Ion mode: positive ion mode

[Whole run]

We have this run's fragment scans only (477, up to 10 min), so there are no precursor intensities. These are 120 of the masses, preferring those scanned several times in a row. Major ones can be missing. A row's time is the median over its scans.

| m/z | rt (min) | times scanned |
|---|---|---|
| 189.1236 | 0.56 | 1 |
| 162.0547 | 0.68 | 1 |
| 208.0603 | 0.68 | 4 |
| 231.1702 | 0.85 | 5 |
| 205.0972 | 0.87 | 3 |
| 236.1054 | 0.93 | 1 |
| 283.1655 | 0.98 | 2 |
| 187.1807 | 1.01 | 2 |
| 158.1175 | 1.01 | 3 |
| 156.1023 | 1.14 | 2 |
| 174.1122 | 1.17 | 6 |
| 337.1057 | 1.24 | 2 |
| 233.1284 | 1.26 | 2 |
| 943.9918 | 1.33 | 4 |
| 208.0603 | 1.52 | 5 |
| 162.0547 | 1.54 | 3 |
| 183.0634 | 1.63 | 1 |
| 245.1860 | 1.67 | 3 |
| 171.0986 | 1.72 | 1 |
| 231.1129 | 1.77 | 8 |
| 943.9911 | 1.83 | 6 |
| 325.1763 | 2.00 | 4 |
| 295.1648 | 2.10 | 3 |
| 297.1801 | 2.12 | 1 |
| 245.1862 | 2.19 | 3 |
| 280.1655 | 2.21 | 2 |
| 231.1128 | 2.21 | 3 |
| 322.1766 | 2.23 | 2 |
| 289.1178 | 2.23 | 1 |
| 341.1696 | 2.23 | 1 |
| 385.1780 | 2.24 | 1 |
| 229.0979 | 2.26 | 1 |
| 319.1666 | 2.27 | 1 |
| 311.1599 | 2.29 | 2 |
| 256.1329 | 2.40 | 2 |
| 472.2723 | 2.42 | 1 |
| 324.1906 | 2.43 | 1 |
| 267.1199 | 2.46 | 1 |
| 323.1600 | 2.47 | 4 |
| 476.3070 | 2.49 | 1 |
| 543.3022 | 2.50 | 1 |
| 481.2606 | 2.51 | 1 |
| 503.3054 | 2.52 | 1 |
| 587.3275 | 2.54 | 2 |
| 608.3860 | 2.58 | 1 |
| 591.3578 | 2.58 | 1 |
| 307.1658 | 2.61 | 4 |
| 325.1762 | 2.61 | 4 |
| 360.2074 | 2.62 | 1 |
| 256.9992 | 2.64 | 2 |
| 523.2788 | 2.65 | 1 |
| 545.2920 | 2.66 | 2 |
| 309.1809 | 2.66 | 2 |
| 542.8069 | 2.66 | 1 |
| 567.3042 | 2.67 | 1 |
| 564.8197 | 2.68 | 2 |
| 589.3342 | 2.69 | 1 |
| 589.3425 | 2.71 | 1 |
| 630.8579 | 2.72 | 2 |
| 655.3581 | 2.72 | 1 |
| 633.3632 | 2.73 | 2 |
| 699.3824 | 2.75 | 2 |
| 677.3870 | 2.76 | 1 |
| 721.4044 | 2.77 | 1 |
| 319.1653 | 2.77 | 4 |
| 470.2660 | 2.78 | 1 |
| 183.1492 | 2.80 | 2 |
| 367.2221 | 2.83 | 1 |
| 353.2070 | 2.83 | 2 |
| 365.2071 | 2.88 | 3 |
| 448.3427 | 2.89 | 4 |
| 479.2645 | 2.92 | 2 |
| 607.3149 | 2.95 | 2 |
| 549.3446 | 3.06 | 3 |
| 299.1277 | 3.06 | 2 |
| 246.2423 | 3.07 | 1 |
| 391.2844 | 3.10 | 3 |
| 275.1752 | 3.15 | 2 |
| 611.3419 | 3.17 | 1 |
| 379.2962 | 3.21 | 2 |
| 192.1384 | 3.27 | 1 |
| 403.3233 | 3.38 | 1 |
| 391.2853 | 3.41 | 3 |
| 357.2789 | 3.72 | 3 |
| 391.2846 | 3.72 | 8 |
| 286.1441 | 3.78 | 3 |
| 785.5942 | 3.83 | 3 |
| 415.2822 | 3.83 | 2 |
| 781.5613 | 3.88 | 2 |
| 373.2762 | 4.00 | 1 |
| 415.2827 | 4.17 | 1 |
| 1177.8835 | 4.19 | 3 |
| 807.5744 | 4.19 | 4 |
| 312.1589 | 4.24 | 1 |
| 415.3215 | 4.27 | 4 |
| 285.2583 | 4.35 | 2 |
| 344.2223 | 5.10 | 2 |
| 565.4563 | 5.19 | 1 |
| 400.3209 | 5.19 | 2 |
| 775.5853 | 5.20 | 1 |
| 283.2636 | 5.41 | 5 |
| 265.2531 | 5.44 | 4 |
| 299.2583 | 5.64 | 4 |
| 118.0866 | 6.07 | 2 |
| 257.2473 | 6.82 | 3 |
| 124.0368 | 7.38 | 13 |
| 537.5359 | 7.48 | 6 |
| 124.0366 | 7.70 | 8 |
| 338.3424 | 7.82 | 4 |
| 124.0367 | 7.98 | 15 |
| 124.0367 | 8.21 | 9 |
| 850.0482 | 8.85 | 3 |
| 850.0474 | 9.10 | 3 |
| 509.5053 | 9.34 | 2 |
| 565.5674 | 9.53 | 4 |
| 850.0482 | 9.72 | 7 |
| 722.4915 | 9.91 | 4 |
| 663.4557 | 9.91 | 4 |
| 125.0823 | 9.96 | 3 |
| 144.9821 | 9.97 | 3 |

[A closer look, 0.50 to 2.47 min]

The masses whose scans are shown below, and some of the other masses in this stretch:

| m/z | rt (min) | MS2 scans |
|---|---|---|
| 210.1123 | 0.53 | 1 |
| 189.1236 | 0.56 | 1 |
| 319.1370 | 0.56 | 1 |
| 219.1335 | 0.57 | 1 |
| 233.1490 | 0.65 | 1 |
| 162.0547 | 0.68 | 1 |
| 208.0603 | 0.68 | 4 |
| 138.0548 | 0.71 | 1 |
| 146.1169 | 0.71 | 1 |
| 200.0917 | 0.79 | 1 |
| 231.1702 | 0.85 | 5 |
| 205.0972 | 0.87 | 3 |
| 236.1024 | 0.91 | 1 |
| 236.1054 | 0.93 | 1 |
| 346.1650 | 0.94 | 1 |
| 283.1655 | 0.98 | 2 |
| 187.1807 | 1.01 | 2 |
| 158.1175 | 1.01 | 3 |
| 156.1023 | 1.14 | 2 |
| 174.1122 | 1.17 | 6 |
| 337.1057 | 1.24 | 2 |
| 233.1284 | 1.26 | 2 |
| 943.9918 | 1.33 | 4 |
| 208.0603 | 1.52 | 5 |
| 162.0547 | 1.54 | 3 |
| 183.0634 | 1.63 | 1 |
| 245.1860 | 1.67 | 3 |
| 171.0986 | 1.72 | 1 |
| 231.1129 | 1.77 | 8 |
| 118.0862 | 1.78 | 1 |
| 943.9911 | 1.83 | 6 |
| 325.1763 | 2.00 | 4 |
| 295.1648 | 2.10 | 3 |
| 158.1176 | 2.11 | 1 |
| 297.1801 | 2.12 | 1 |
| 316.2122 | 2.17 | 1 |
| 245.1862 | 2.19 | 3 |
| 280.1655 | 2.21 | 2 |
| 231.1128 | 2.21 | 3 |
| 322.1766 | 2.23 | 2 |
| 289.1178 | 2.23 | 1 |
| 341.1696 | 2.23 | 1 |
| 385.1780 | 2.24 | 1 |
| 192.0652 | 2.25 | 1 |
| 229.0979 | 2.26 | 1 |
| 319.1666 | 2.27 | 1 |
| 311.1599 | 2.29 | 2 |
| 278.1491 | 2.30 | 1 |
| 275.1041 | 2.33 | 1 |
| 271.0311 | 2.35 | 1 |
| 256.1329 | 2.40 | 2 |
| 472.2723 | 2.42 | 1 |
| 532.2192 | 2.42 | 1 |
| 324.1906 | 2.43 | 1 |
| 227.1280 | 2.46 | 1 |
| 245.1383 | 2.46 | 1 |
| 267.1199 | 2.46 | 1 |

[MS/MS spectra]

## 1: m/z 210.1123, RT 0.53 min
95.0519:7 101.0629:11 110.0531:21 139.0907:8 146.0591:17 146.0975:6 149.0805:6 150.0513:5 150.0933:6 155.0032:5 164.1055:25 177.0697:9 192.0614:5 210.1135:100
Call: C11H16NO3+; most likely C11H15NO3 as [M+H]+. No structure assigned.

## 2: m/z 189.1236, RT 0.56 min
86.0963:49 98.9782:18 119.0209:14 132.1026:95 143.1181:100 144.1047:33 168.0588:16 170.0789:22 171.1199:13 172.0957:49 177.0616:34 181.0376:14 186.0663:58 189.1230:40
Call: C8H17N2O3+; most likely C8H16N2O3 as [M+H]+. No structure assigned.

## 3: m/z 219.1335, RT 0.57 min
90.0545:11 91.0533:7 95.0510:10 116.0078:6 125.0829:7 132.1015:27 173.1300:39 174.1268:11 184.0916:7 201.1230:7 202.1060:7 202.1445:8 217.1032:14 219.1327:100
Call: C9H19N2O4+; most likely C9H18N2O4 as [M+H]+. No structure assigned.

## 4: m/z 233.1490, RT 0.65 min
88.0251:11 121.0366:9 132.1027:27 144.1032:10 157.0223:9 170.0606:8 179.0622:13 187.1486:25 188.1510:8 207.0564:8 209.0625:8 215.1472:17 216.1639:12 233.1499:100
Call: Composition C10H21N2O4+; not identified further. A better scan would help confirm this.

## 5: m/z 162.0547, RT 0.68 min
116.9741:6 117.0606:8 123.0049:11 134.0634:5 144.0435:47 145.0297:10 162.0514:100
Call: Ranked ion formulas (unconfirmed): C9H8NO2+ 0.94. Top candidate: [M+H]+ of C9H7NO2. Precursor loses H2O to 144.0435.

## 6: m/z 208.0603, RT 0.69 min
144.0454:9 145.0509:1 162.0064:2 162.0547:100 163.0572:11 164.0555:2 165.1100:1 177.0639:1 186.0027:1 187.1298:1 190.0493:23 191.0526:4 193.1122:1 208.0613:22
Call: C10H10NO4+; most likely C10H9NO4 as [M+H]+. No structure assigned. A better scan would help confirm this.
Peaks: 162.0547 = C9H8NO2+ (loss of CH2O2) | 190.0493 = C10H8NO3+ (loss of H2O) | 208.0613 = C10H10NO4+ precursor

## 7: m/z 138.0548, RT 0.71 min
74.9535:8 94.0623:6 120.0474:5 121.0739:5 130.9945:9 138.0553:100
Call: Composition C7H8NO2+; not identified further.

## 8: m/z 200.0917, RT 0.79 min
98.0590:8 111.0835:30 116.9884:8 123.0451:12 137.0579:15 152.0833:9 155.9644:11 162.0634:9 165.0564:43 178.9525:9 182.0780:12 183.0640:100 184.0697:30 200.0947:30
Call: Best ion formula, uncertain: C9H14NO4+. This spectrum alone may not be enough to confirm it.

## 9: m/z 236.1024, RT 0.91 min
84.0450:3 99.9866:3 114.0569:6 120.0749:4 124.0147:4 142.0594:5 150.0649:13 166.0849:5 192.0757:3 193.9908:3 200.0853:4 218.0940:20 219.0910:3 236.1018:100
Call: Best ion formula, uncertain: C11H14N3O3+. A better scan would help confirm this.

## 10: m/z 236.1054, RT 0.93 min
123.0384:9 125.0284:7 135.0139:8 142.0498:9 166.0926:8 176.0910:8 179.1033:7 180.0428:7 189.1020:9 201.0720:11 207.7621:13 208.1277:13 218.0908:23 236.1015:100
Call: Precursor loses C4H8 to 180.0428.

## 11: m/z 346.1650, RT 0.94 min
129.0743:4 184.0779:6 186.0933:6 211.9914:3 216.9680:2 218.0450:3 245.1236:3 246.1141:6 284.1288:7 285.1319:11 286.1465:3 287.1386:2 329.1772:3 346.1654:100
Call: Best ion formula, uncertain: C19H24NO5+.

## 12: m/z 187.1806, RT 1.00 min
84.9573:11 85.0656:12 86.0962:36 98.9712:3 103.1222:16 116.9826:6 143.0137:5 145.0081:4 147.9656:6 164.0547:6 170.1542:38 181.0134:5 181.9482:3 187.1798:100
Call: C10H23N2O+; most likely C10H22N2O as [M+H]+. No structure assigned. A better scan would help confirm this.
Peaks: 85.0656 = C5H9O+ | 86.0962 = C5H12N+ | 103.1222 = C5H15N2+ (loss of C5H8O) | 170.1542 = C10H20NO+ (loss of NH3) | 187.1798 = C10H23N2O+ precursor

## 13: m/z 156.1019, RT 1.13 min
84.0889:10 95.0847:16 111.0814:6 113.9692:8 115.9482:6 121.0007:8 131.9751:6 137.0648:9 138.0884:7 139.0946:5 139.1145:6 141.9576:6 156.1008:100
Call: Composition C8H14NO2+; not identified further.

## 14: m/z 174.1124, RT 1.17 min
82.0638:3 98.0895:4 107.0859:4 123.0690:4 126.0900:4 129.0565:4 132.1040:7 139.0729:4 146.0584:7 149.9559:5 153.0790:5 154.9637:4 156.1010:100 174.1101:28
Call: C8H16NO3+; most likely C8H15NO3 as [M+H]+. No structure assigned. A better scan would help confirm this.
Structure candidates for C8H15NO3 [M+H]+, most likely first: 30% swainsonine, OC1CN2CCCC(O)C2C1O | 6% 1,2,3,5,6,7,8,8a-octahydroindolizine-1,7,8-triol, OC1CCN2CCC(O)C2C1O | 5% 1-(hydroxymethyl)-2,3,5,6,7,8-hexahydropyrrolizine-1,2-diol, OCC1(O)C(O)CN2CCCC21 | 59% something else
Peaks: 156.1010 = C8H14NO2+ (loss of H2O)

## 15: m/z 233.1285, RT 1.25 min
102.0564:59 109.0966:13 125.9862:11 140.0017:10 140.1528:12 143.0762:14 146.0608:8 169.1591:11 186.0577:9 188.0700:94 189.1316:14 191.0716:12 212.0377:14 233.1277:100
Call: C13H17N2O2+; most likely C13H16N2O2 as [M+H]+. No structure assigned.

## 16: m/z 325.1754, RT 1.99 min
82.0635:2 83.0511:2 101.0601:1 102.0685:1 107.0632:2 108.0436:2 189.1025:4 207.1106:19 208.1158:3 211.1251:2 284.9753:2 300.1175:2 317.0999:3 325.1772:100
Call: Low-mass fragments fit 101.0601 C5H9O2+.

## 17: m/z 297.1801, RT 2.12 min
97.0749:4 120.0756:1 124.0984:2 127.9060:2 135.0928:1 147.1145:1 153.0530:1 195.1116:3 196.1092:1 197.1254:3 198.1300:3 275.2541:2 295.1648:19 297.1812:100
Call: Best ion formula, uncertain: C15H25N2O4+. A better scan would help confirm this.

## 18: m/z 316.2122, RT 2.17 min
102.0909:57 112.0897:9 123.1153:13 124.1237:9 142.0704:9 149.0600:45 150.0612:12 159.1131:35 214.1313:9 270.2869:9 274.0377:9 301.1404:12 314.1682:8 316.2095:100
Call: Composition C16H30NO5+; not identified further. A better scan would help confirm this.

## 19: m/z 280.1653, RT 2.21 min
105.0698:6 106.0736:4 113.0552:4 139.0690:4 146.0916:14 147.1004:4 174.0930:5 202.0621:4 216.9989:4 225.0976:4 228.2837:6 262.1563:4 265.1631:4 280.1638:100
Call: Best ion formula, uncertain: C14H22N3O3+.

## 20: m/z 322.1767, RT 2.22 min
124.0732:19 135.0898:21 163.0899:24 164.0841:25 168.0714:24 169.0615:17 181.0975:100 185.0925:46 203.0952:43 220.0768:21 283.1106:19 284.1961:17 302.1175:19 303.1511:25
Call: Best ion formula, uncertain: C16H24N3O4+.
Peaks: 164.0841 = C10H12O2+• | 169.0615 = C7H9N2O3+ | 181.0975 = C9H13N2O2+ | 185.0925 = C8H13N2O3+ | 203.0952 = C12H13NO2+•

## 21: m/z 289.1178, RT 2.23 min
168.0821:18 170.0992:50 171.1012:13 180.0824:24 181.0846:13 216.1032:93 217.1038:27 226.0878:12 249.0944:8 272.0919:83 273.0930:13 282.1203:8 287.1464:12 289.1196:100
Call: Composition C15H17N2O4+; not identified further. A better scan would help confirm this.

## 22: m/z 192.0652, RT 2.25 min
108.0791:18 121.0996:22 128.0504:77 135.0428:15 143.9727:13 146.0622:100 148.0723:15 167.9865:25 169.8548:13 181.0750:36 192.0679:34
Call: C10H10NO3+; most likely C10H9NO3 as [M+H]+. No structure assigned.

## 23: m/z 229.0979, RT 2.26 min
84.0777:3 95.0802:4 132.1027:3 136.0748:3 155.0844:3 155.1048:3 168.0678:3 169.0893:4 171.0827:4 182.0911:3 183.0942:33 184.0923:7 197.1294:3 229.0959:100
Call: Composition C13H13N2O2+; not identified further. A better scan would help confirm this.

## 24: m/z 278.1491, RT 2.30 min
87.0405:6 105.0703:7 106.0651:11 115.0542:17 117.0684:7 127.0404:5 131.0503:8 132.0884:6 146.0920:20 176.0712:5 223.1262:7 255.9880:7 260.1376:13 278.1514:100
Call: Ranked ion formulas (unconfirmed): C14H20N3O3+ 0.46. Precursor loses H2O to 260.1376. Low-mass fragments fit 115.0542 C9H7+, 106.0651 C7H8N+, 105.0703 C8H9+.

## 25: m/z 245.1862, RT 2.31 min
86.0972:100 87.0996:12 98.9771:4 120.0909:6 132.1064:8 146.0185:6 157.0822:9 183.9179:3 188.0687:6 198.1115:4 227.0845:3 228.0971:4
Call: C12H25N2O3+; most likely C12H24N2O3 as [M+H]+. No structure assigned. Class: Carboxylic acids and derivatives. A better scan would help confirm this.
Structure candidates for C12H24N2O3 [M+H]+, most likely first: 20% Leucylleucine, CC(C)CC(N)C(=O)NC(CC(C)C)C(=O)O | 12% H-Leu-Ile-OH, CCC(C)C(NC(=O)C(N)CC(C)C)C(=O)O | 3% H-Ile-Leu-OH, CCC(C)C(N)C(=O)NC(CC(C)C)C(=O)O | 65% something else
Peaks: 86.0972 = C5H12N+

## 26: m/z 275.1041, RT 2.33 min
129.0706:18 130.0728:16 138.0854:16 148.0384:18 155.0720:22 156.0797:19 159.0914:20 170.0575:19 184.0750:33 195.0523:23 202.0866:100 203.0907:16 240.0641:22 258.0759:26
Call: Ranked ion formulas (unconfirmed): C14H15N2O4+ 0.44. Precursor loses NH3 to 258.0759. Low-mass fragments fit 159.0914 C10H11N2+, 129.0706 C10H9+.

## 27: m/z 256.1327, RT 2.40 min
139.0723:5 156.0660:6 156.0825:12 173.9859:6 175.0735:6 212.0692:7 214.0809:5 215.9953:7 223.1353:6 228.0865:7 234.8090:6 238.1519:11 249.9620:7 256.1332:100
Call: Best ion formula, uncertain: C16H18NO2+. A better scan would help confirm this.

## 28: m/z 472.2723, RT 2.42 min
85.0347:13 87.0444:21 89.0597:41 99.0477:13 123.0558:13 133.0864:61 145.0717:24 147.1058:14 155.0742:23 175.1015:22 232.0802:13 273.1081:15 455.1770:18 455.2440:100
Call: Precursor loses NH3 to 455.2440. Low-mass fragments fit 133.0864 C6H13O3+, 89.0597 C4H9O2+, 87.0444 C4H7O2+.

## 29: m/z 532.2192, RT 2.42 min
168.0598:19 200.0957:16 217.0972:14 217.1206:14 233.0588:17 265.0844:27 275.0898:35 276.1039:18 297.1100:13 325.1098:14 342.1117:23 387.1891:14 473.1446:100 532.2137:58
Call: Precursor loses C3H9N to 473.1446.

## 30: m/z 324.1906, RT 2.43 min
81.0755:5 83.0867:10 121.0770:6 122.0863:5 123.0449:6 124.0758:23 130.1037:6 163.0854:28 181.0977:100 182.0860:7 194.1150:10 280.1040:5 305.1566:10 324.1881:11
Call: Ranked ion formulas (unconfirmed): C16H26N3O4+ 0.28. Low-mass fragments fit 123.0449 C7H7O2+.

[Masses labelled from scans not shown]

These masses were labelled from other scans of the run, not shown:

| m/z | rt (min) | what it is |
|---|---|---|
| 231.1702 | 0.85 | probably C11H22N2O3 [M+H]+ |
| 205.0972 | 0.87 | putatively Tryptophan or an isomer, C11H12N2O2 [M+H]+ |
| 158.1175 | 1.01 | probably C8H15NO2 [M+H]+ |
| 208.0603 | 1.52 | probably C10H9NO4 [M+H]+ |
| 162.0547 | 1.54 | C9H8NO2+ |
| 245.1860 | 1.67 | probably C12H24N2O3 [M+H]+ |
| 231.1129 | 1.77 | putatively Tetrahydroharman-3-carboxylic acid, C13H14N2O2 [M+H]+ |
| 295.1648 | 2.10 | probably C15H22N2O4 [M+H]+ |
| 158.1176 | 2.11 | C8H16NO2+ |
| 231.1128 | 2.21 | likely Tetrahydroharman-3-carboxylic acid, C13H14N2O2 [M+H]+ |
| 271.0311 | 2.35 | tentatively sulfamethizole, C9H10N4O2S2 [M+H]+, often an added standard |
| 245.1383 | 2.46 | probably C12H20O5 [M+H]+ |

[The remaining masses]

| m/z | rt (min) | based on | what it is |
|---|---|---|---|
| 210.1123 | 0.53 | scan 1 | probably C11H15NO3 [M+H]+ |
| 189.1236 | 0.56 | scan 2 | probably C8H16N2O3 [M+H]+ |
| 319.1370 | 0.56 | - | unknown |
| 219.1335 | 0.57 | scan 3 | probably C9H18N2O4 [M+H]+ |
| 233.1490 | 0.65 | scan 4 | probably C10H21N2O4+ |
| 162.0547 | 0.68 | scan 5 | unknown |
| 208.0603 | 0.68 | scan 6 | probably C10H9NO4 [M+H]+ |
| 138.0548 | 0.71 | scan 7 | probably C7H8NO2+ |
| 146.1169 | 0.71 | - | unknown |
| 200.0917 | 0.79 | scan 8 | tentatively C9H14NO4+ |
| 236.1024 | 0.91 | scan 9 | tentatively C11H14N3O3+ |
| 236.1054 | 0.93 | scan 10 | unknown |
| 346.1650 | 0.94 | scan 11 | tentatively C19H24NO5+ |
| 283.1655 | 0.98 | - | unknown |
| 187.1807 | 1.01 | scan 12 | probably C10H22N2O [M+H]+ |
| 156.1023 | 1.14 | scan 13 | probably C8H14NO2+ |
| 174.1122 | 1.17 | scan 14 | probably C8H15NO3 [M+H]+ |
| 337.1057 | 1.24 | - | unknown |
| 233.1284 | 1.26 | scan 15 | probably C13H16N2O2 [M+H]+ |
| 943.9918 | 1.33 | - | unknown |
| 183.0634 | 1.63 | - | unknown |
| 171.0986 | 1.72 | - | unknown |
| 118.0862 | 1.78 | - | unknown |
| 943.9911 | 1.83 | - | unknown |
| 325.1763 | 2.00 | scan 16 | unknown |
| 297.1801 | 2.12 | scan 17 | tentatively C15H25N2O4+ |
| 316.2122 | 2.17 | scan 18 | probably C16H30NO5+ |
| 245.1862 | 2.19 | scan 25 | probably C12H24N2O3 [M+H]+ |
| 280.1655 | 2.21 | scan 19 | tentatively C14H22N3O3+ |
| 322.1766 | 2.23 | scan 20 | tentatively C16H24N3O4+ |
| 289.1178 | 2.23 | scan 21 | probably C15H17N2O4+ |
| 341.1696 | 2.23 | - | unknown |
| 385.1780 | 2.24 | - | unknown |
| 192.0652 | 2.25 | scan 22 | probably C10H9NO3 [M+H]+ |
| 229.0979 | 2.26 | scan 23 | probably C13H13N2O2+ |
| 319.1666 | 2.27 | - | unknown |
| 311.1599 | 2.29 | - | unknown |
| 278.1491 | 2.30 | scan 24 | unknown |
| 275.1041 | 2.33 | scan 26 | unknown |
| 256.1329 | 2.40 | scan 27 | tentatively C16H18NO2+ |
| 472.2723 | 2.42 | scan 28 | unknown |
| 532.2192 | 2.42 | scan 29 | unknown |
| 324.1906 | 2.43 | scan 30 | unknown |
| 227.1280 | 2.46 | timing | probably [M+H-H2O]+ of the molecule that gives 245.1383 (C12H20O5) |
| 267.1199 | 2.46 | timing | probably [M+Na]+ of the molecule that gives 245.1383 (C12H20O5) |

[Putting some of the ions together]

- At 2.46 min, 3 masses probably come from one molecule, C12H20O5: 245.1383 [M+H]+, 267.1199 [M+Na]+ and 227.1280 [M+H-H2O]+.